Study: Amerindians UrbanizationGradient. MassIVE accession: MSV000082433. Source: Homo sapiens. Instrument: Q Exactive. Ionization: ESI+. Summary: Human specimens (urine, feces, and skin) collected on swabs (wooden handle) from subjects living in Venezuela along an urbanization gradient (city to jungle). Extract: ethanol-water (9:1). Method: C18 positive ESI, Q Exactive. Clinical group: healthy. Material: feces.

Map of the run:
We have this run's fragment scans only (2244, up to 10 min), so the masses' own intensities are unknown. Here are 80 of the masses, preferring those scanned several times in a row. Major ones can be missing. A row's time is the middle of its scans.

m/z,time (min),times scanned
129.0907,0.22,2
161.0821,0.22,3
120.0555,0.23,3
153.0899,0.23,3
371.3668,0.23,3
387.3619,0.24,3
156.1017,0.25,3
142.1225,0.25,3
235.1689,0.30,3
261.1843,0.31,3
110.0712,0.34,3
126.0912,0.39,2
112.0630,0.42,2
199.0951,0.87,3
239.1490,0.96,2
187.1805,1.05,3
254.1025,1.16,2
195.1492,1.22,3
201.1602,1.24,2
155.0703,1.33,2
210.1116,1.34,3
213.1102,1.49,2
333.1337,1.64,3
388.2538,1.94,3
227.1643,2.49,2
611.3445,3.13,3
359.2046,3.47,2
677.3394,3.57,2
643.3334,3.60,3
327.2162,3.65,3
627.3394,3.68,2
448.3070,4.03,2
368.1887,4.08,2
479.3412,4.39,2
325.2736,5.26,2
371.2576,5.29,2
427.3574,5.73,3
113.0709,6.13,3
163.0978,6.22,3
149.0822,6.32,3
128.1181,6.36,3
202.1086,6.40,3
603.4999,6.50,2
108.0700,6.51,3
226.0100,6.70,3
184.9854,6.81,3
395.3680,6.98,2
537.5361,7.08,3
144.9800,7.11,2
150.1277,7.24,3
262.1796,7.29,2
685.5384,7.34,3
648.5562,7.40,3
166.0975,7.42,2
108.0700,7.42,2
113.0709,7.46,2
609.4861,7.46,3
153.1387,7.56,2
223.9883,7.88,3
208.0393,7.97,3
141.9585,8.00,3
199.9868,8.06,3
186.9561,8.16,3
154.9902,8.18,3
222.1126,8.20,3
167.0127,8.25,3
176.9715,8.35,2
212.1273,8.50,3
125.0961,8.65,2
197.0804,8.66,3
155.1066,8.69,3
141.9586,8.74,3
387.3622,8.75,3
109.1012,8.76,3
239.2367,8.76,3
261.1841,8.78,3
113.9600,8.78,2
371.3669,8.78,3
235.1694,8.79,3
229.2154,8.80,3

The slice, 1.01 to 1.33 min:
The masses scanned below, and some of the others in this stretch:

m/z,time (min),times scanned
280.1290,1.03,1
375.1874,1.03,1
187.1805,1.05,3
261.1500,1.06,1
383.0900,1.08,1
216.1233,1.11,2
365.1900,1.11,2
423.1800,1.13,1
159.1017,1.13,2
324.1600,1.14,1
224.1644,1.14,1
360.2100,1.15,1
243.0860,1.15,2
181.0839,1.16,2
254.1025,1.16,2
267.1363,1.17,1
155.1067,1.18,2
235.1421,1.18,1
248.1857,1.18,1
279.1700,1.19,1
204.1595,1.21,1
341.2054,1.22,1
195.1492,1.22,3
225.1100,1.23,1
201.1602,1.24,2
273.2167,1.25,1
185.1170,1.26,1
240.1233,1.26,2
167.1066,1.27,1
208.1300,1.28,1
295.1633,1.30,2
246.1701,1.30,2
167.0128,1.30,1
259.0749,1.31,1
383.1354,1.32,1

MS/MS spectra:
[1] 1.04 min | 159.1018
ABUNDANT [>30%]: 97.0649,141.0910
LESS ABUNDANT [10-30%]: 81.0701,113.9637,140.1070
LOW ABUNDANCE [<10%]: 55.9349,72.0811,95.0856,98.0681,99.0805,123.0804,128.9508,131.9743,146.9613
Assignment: Ion C8H15O3+, likely [M+H]+ of C8H14O3; structure open.

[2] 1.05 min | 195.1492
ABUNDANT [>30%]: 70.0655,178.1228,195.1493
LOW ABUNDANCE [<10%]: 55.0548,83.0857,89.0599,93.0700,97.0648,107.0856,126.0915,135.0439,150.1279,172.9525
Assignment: The ion is C11H19N2O+.

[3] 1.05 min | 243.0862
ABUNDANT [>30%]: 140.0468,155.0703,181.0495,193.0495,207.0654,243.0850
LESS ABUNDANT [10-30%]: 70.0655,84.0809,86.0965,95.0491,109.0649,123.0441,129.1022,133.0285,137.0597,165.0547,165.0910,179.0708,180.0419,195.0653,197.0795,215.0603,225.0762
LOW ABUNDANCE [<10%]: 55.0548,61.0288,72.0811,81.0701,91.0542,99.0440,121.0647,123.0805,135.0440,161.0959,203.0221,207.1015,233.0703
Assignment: Best formula C11H14O6 as [M+H]+; not identified further.

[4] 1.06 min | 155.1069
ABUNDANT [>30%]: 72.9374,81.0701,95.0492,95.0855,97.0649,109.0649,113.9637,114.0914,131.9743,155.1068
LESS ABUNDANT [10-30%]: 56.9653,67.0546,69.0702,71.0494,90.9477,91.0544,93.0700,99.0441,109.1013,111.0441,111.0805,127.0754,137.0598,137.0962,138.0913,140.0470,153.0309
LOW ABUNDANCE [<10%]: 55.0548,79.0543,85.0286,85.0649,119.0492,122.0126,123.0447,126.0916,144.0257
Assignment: Losses from the precursor: CH2O2 to 109.1013, C2H6O to 109.0649, C4H8 to 99.0441, C2H4O2 to 95.0855. Ion C9H15O2+, likely [M+H]+ of C9H14O2; structure open.

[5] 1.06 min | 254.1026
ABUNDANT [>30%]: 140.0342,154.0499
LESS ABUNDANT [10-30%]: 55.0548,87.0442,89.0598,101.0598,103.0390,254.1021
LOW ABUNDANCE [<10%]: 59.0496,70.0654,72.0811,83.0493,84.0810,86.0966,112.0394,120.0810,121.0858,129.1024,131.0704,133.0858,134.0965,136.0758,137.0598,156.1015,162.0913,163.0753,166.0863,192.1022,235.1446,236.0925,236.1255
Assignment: Ion C12H16NO5+, likely [M+H]+ of C12H15NO5; structure open.

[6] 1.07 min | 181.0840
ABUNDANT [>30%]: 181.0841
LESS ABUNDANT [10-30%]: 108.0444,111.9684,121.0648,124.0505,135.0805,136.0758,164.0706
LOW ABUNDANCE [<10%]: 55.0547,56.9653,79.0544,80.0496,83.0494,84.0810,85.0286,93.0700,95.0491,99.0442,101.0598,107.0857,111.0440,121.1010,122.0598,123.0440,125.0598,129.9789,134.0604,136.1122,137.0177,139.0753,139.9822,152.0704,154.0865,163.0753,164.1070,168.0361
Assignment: Elutes with scan 1, and the two masses fit one molecule, C8H14O3, as [M+H]+ there and [M+Na]+ here. Going by this scan only: Fragments with one fitting formula: 85.0286 C4H5O2+, 55.0547 C4H7+. No confident formula. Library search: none.

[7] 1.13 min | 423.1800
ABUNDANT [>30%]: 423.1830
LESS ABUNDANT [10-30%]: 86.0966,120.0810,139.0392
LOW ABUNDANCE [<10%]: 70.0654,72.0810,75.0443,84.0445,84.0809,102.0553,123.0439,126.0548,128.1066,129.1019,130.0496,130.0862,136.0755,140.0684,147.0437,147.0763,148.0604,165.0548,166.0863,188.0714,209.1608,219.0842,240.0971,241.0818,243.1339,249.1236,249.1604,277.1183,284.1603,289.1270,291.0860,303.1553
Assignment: Fragments with one fitting formula: 147.0763 C5H11N2O3+, 120.0810 C8H10N+, 86.0966 C5H12N+, 84.0809 C5H10N+, 84.0445 C4H6NO+. No confident formula. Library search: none.

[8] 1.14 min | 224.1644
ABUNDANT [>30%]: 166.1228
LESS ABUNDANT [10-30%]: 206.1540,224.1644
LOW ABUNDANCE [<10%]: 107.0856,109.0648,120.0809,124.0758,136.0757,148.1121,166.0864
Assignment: The ion is C13H22NO2+.

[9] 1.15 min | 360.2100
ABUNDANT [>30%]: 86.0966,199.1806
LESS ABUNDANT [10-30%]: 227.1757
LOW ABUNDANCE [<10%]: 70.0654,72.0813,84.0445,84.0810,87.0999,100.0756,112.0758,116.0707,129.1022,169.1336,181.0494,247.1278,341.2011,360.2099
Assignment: Ion C16H30N3O6+, likely [M+H]+ of C16H29N3O6; structure open.
Ranked candidates for C16H29N3O6 [M+H]+: Ile-Ile-Asp, CCC(C)C(N)C(=O)NC(C(=O)NC(CC(=O)O)C(=O)O)C(C)CC (11%) | Ile-Leu-Asp, CCC(C)C(N)C(=O)NC(CC(C)C)C(=O)NC(CC(=O)O)C(=O)O (9%) | Leu-Ile-Asp, CCC(C)C(NC(=O)C(N)CC(C)C)C(=O)NC(CC(=O)O)C(=O)O (8%) | Leu-Leu-Asp, CC(C)CC(N)C(=O)NC(CC(C)C)C(=O)NC(CC(=O)O)C(=O)O (6%) | none of these (66%)

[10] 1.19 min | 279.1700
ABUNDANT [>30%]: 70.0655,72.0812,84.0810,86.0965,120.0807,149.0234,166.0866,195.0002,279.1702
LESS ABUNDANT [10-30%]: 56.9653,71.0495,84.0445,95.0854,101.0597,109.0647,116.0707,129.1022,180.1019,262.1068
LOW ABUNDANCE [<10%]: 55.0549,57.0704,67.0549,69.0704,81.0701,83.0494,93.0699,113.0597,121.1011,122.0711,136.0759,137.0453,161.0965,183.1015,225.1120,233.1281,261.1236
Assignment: [M+H]+ of C15H22N2O3; probably H-Leu-Phe-OH, CC(C)CC(N)C(=O)NC(Cc1ccccc1)C(=O)O or a near isomer. Likely class: Carboxylic acids and derivatives.
Ranked candidates for C15H22N2O3 [M+H]+: H-Leu-Phe-OH, CC(C)CC(N)C(=O)NC(Cc1ccccc1)C(=O)O (25%) | H-Ile-Phe, CCC(C)C(N)C(=O)NC(Cc1ccccc1)C(=O)O (11%) | H-Phe-Leu-OH, CC(C)CC(NC(=O)C(N)Cc1ccccc1)C(=O)O (4%) | none of these (60%)

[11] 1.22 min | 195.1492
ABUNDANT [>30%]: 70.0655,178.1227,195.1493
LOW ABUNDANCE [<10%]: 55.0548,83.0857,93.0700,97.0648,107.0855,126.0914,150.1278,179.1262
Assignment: The ion is C11H19N2O+.

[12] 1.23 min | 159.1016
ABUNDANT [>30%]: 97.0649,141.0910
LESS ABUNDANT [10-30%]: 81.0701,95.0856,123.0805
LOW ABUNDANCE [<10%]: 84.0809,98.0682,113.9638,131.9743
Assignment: Ion C8H15O3+, likely [M+H]+ of C8H14O3; structure open.

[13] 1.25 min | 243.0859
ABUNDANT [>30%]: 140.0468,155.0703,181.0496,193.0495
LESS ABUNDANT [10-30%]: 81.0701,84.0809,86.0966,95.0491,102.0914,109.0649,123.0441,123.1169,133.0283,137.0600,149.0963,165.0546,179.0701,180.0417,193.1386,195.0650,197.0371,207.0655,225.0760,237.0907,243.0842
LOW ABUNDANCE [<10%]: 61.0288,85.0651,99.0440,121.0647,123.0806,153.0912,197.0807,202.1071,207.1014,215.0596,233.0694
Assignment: Formula only (level 4): C11H14O6, [M+H]+.

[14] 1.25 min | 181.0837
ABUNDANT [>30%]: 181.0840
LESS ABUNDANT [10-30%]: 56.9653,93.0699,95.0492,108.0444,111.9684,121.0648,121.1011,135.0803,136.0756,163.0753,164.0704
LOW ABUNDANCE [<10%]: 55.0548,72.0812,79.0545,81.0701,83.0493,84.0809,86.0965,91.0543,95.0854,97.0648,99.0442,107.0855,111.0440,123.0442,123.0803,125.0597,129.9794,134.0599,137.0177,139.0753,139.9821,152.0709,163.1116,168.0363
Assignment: This mass peaks at the same time as that of scan 1, and together they fit one molecule, C8H14O3, as [M+H]+ there and [M+Na]+ here. Going by this scan only: Fragments with one fitting formula: 95.0854 C7H11+, 81.0701 C6H9+, 72.0812 C4H10N+, 55.0548 C4H7+. No confident formula. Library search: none.

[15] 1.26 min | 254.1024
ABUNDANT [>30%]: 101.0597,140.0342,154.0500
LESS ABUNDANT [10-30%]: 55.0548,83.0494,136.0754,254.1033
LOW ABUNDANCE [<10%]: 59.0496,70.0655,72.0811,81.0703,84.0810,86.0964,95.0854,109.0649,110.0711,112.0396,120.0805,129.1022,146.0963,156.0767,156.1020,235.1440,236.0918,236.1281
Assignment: Ion C12H16NO5+, likely [M+H]+ of C12H15NO5; structure open.

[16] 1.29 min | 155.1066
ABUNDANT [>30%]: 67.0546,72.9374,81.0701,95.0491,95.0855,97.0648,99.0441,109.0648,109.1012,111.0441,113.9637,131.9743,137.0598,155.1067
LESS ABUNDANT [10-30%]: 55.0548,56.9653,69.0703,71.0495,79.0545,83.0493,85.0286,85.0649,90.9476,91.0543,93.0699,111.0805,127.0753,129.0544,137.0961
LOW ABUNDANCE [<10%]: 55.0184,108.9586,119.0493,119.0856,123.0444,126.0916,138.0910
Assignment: Losses from the precursor: CH2O2 to 109.1012, C2H6O to 109.0648, C4H8 to 99.0441, C2H4O2 to 95.0855. Ion C9H15O2+, likely [M+H]+ of C9H14O2; structure open.

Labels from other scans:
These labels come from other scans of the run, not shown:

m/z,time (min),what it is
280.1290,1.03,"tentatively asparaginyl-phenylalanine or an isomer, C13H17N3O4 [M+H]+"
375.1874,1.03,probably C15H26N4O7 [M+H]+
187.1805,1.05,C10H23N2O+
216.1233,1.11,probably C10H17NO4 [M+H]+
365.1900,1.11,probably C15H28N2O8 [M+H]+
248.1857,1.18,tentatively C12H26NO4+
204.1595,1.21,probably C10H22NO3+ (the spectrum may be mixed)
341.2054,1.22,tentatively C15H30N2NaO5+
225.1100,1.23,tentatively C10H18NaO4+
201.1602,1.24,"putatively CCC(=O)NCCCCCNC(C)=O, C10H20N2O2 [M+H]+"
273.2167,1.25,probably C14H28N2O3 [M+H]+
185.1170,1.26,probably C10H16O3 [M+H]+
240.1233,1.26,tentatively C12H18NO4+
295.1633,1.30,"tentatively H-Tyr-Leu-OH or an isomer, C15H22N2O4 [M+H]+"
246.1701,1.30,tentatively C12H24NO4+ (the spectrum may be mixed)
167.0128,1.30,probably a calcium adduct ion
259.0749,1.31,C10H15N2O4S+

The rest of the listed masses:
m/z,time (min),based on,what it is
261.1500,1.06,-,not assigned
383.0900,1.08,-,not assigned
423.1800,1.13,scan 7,not assigned
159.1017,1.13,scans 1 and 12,probably C8H14O3 [M+H]+
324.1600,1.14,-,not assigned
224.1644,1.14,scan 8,C13H22NO2+
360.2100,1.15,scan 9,probably C16H29N3O6 [M+H]+
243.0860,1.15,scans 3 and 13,probably C11H14O6 [M+H]+
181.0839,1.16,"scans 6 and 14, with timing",probably [M+Na]+ of the molecule that gives 159.1017 (C8H14O3)
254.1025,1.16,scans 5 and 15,probably C12H15NO5 [M+H]+
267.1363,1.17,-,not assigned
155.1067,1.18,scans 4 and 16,probably C9H14O2 [M+H]+
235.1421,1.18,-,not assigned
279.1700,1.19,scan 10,"likely H-Leu-Phe-OH or an isomer, C15H22N2O3 [M+H]+"
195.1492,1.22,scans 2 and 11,C11H19N2O+
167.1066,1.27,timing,probably [M+H-H2O]+ of the molecule that gives 185.1170 (C10H16O3)
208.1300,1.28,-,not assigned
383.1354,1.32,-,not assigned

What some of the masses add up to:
- At 1.13 min, 2 masses probably come from one molecule, C8H14O3: 159.1017 [M+H]+ and 181.0839 [M+Na]+.
- At 1.26 min, 2 masses probably come from one molecule, C10H16O3: 185.1170 [M+H]+ and 167.1066 [M+H-H2O]+.